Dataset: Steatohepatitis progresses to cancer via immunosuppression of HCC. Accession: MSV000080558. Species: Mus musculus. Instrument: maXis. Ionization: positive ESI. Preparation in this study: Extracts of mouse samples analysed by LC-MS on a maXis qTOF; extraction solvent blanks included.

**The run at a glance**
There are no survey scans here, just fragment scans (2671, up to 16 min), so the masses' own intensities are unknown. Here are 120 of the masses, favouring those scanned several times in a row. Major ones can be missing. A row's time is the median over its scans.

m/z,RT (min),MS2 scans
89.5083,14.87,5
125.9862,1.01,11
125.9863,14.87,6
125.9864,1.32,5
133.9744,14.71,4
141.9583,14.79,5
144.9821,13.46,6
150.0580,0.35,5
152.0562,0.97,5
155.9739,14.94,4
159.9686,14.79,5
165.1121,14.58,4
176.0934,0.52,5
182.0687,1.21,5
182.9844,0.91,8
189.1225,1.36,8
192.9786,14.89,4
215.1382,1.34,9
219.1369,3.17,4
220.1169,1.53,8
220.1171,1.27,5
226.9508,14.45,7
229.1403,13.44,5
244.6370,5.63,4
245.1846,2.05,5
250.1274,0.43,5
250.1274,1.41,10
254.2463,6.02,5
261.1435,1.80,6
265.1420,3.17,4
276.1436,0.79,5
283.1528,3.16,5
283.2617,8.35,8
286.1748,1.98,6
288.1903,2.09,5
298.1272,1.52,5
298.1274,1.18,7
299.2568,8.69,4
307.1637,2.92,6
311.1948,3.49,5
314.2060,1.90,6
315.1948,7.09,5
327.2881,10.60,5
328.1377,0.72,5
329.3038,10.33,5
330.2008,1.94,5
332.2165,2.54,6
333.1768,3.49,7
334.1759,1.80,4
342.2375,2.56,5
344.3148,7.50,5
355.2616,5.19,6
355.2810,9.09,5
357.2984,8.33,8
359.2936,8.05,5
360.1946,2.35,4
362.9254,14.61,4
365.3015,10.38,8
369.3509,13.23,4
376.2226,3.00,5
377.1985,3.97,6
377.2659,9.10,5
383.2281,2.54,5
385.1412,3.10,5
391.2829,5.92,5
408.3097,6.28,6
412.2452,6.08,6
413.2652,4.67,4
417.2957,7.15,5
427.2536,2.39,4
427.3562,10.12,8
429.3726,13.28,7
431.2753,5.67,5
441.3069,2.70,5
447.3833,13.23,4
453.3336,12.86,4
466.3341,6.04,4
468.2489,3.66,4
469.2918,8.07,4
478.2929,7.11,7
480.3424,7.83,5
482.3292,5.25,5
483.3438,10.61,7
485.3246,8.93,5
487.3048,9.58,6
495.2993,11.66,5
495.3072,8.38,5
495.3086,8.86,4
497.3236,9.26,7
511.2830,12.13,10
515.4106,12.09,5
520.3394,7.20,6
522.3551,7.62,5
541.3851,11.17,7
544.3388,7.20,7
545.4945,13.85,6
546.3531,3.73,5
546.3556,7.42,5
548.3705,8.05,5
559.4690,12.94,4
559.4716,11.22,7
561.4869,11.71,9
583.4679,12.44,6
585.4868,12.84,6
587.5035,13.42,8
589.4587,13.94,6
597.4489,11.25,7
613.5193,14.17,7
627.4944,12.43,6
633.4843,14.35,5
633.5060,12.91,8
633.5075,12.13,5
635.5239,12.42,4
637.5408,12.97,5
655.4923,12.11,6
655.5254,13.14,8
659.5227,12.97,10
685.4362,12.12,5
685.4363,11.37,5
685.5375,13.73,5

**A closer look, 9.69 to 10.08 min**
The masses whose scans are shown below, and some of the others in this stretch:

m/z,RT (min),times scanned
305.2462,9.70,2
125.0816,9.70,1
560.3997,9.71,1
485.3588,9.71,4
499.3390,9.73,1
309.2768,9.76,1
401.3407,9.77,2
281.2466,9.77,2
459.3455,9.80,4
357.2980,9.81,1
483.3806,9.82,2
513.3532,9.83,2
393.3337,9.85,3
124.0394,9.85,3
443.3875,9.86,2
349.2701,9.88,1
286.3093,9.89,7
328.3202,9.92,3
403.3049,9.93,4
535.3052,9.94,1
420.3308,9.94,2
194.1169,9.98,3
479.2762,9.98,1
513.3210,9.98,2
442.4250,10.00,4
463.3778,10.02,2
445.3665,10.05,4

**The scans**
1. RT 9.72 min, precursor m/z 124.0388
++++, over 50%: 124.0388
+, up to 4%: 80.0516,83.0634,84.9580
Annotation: Ion formula probably C6H6NO2+.

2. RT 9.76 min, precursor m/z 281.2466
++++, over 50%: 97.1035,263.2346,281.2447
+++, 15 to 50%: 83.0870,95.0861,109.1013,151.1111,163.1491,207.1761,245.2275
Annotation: Probably FA 18:2, C18H32O2, as [M+H]+. (p = 0.81).
Assigned peaks:
281.2447 = C18H33O2+ (precursor)
263.2346 = C18H31O+
245.2275 = C18H29+
163.1491 = C12H19+
151.1111 = C10H15O+
109.1013 = C8H13+
95.0861 = C7H11+

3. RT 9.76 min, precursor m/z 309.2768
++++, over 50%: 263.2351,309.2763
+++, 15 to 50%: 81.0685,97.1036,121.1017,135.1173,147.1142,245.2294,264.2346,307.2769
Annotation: Probably FA 18:2 ethyl ester, C20H36O2, as [M+H]+.

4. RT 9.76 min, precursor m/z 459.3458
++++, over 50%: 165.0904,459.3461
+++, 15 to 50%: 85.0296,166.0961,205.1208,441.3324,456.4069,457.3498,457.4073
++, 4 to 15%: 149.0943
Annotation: Ion formula C29H47O4+; adduct and structure open. (p = 0.92). Likely class: Prenol lipids.
Assigned peaks:
459.3461 = C29H47O4+ (precursor)
441.3324 = C29H45O3+
205.1208 = C13H17O2+
165.0904 = C10H13O2+
149.0943 = C10H13O+
85.0296 = C4H5O2+

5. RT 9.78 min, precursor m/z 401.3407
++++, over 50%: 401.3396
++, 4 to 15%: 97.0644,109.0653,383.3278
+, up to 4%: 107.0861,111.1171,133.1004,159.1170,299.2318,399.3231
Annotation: Likely formula C27H44O2 ([M+H]+, ion C27H45O2+). (p = 0.98). Likely class: Steroids and steroid derivatives.
Chance of each structure for C27H44O2 [M+H]+:
0.07 CC(C)CC(O)CC(C)C1CCC2C3CCC4=CC(=O)CCC4(C)C3CCC12C
0.04 3-oxocholest-4-en-26-ol, CC(CO)CCCC(C)C1CCC2C3CCC4=CC(=O)CCC4(C)C3CCC12C
0.89 other
Assigned peaks:
401.3396 = C27H45O2+ (precursor)
383.3278 = C27H43O+
159.1170 = C12H15+
133.1004 = C10H13+
111.1171 = C8H15+
109.0653 = C7H9O+
107.0861 = C8H11+
97.0644 = C6H9O+

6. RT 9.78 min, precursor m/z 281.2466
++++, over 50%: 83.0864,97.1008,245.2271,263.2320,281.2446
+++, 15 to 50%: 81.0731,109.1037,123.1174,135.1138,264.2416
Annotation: Ion formula C18H33O2+; adduct and structure open. This scan alone may not settle the call.

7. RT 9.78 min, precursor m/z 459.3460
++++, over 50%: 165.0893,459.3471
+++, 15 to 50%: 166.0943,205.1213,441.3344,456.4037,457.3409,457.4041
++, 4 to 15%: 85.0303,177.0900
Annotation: Ion formula probably C29H47O4+.

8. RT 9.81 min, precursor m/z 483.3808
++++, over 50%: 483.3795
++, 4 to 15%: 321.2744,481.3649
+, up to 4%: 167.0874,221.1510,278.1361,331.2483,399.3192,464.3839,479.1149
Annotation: Ion formula probably C30H52NaO3+. This scan alone may not settle the call.

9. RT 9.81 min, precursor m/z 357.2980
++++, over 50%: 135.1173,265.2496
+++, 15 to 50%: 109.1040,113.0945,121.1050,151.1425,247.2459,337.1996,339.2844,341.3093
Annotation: Small ions: 135.1173 C10H15+.

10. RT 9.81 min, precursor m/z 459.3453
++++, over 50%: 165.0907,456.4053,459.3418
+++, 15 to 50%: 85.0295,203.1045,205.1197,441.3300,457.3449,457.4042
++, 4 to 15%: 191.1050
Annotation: Ion formula probably C29H47O4+.

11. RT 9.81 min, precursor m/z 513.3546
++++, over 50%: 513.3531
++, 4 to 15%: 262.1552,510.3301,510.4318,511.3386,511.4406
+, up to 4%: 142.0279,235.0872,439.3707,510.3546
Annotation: Ion formula probably C30H50NaO5+. This scan alone may not settle the call.

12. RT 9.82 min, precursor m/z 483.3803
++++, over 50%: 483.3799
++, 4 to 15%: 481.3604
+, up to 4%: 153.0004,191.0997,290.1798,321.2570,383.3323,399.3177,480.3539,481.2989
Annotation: Ion formula probably C30H52NaO3+. This scan alone may not settle the call.

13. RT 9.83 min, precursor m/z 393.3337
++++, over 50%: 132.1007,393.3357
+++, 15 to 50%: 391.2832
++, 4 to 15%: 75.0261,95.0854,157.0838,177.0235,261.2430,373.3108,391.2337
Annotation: Ion formula C25H45O3+; adduct and structure open. This scan alone may not settle the call.

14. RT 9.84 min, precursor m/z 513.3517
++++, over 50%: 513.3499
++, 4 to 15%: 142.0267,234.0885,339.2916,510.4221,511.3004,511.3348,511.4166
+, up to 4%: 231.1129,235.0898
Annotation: Ion formula probably C30H50NaO5+. This scan alone may not settle the call.

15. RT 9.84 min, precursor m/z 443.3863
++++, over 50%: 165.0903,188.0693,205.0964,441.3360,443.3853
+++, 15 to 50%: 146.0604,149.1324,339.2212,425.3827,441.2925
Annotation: Ion formula probably C30H51O2+.

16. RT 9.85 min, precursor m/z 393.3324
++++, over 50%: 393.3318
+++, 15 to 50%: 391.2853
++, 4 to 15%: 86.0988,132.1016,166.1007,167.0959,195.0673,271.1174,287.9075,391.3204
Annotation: Ion formula probably C25H45O3+. This scan alone may not settle the call.

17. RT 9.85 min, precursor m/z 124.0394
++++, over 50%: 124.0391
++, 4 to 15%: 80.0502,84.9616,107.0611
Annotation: Likely formula C6H5NO2 ([M+H]+, ion C6H6NO2+).

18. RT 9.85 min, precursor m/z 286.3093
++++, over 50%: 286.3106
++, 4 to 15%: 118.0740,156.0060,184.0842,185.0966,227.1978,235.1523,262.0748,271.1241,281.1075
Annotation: Ion formula probably C18H40NO+. This scan alone may not settle the call.

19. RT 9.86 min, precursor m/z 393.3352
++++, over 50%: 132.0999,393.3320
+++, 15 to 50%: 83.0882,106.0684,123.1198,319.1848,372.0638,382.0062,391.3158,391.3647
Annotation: Ion formula C25H45O3+; adduct and structure open. This scan alone may not settle the call. Some main peaks are unassigned, so the spectrum may be mixed.

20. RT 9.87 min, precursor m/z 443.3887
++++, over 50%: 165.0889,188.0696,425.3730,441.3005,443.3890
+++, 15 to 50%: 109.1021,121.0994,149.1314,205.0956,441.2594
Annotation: Ion formula probably C30H51O2+.

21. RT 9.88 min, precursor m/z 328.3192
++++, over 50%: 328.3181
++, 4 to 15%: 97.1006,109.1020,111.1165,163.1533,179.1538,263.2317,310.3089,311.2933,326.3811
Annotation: Ion formula probably C20H42NO2+.

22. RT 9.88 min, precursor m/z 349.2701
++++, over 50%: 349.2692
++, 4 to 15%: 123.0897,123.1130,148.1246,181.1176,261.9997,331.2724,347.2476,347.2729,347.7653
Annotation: Ion formula probably C22H37O3+. This scan alone may not settle the call.

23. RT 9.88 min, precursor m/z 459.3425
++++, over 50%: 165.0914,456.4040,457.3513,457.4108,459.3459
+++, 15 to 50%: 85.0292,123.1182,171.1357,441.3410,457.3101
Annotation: Ion formula C29H47O4+; adduct and structure open. This scan alone may not settle the call. Some main peaks are unassigned, so the spectrum may be mixed.

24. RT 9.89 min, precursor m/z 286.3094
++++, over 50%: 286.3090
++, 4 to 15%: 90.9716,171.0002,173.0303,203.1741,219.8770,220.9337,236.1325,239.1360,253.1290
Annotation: Ion formula probably C18H40NO+. This scan alone may not settle the call.

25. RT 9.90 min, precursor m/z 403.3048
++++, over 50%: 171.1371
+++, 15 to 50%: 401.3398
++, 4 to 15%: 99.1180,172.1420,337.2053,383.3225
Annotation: [M+H]+ of C22H42O6; best candidate, uncertain: Triethylene glycol bis(2-ethylhexanoate), CCCCC(CC)C(=O)OCCOCCOCCOC(=O)C(CC)CCCC. (p = 0.63).
Chance of each structure for C22H42O6 [M+H]+:
0.63 Triethylene glycol bis(2-ethylhexanoate), CCCCC(CC)C(=O)OCCOCCOCCOC(=O)C(CC)CCCC
0.37 other
Assigned peaks:
171.1371 = C10H19O2+
99.1180 = C7H15+

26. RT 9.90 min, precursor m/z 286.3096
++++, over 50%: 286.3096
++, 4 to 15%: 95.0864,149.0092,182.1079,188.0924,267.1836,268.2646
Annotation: Ion formula probably C18H40NO+. This scan alone may not settle the call.

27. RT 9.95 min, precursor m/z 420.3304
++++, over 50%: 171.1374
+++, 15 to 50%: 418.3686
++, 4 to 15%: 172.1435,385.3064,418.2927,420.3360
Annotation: Appears at about the same time as scan 25, and together they fit one molecule, C22H42O6, as [M+H]+ there and [M+NH4]+ here. Likely Triethylene glycol bis(2-ethylhexanoate), CCCCC(CC)C(=O)OCCOCCOCCOC(=O)C(CC)CCCC or a close isomer (C22H42O6, [M+NH4]+). This scan alone may not settle the call. (p = 0.70).
Chance of each structure for C22H42O6 [M+NH4]+:
0.27 Triethylene glycol bis(2-ethylhexanoate), CCCCC(CC)C(=O)OCCOCCOCCOC(=O)C(CC)CCCC
0.73 other
Assigned peaks:
171.1374 = C10H19O2+

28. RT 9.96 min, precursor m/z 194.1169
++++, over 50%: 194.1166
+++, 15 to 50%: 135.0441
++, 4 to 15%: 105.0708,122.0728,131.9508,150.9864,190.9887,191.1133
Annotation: Ion formula C11H16NO2+; adduct and structure open. (p = 0.92).
Assigned peaks:
194.1166 = C11H16NO2+ (precursor)
135.0441 = C8H7O2+
105.0708 = C8H9+

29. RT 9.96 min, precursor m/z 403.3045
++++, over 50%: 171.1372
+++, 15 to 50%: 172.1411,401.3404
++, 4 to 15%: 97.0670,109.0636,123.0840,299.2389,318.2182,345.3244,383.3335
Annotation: Appears at about the same time as scan 27, and together they fit one molecule, C22H42O6, as [M+NH4]+ there and [M+H]+ here. So this ion is probably C22H43O6+.
Chance of each structure for C22H42O6 [M+H]+:
0.14 Triethylene glycol bis(2-ethylhexanoate), CCCCC(CC)C(=O)OCCOCCOCCOC(=O)C(CC)CCCC
0.86 other
Assigned peaks:
299.2389 = C21H31O+
171.1372 = C10H19O2+
109.0636 = C7H9O+

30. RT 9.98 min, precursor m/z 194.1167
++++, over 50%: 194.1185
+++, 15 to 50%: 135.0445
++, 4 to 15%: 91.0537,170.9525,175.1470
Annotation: Ion formula C11H16NO2+; adduct and structure open. (p = 0.98).
Assigned peaks:
194.1185 = C11H16NO2+ (precursor)
135.0445 = C8H7O2+
91.0537 = C7H7+

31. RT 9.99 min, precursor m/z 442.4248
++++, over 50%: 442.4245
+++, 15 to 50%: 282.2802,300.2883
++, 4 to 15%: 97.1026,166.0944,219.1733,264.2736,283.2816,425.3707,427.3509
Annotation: Ion formula probably C27H56NO3+. This scan alone may not settle the call. (p = 0.78).
Assigned peaks:
442.4245 = C27H56NO3+ (precursor)
300.2883 = C18H38NO2+
282.2802 = C18H36NO+
219.1733 = C15H23O+
97.1026 = C7H13+

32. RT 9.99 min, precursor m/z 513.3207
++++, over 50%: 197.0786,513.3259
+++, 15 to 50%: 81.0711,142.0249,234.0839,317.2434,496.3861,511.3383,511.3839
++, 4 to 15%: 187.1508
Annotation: Small ions: 81.0711 C6H9+.

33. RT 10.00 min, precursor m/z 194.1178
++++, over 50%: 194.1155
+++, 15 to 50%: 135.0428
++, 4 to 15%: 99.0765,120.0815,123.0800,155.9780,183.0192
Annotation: Likely formula C11H15NO2 ([M+H]+, ion C11H16NO2+). (p = 0.71).
Chance of each structure for C11H15NO2 [M+H]+:
0.12 1,3-Benzodioxolylbutanamine, CCC(N)Cc1ccc2c(c1)OCO2
0.03 N-(1,3-benzodioxol-5-ylmethyl)propan-2-amine, CC(C)NCc1ccc2c(c1)OCO2
0.85 other
Assigned peaks:
194.1155 = C11H16NO2+ (precursor)
135.0428 = C8H7O2+
123.0800 = C8H11O+
120.0815 = C8H10N+

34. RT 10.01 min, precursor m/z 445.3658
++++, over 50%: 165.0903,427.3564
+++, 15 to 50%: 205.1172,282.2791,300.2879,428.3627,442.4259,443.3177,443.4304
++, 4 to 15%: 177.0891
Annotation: Ion formula probably C29H49O3+. (p = 0.83).
Assigned peaks:
427.3564 = C29H47O2+
177.0891 = C11H13O2+
165.0903 = C10H13O2+

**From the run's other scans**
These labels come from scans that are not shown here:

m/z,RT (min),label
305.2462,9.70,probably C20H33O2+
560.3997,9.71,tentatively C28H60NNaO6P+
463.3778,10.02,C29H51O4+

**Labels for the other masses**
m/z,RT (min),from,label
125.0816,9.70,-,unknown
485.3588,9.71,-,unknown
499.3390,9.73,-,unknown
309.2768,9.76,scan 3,"likely FA 18:2 ethyl ester, C20H36O2 [M+H]+"
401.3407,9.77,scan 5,probably C27H44O2 [M+H]+
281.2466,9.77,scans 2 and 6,"likely FA 18:2, C18H32O2 [M+H]+"
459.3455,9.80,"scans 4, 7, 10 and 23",C29H47O4+
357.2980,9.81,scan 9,unknown
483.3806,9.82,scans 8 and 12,tentatively C30H52NaO3+
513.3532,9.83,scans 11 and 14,tentatively C30H50NaO5+
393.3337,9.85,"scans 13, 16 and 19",probably C25H45O3+
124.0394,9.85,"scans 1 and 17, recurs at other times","probably C6H5NO2 [M+H]+ (perhaps background, or a peak's tail)"
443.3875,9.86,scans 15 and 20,tentatively C30H51O2+
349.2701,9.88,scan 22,tentatively C22H37O3+
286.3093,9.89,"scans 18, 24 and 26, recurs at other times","tentatively C18H40NO+ (perhaps background, or a peak's tail)"
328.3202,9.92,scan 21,tentatively C20H42NO2+
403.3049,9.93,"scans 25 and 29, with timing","probably [M+H]+ of the molecule that gives 420.3308 (likely Triethylene glycol bis(2-ethylhexanoate) or an isomer), usually a lab contaminant"
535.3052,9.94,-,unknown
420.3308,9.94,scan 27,"likely Triethylene glycol bis(2-ethylhexanoate) or an isomer, C22H42O6 [M+NH4]+, usually a lab contaminant"
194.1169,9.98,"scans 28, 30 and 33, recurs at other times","probably C11H15NO2 [M+H]+ (perhaps background, or a peak's tail)"
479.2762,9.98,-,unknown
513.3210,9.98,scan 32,unknown
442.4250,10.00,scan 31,tentatively C27H56NO3+
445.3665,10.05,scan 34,tentatively C29H49O3+

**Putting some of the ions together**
- At 9.94 min, 2 masses probably come from one molecule, likely Triethylene glycol bis(2-ethylhexanoate) or an isomer (C22H42O6), usually a lab contaminant: 420.3308 [M+NH4]+ and 403.3049 [M+H]+.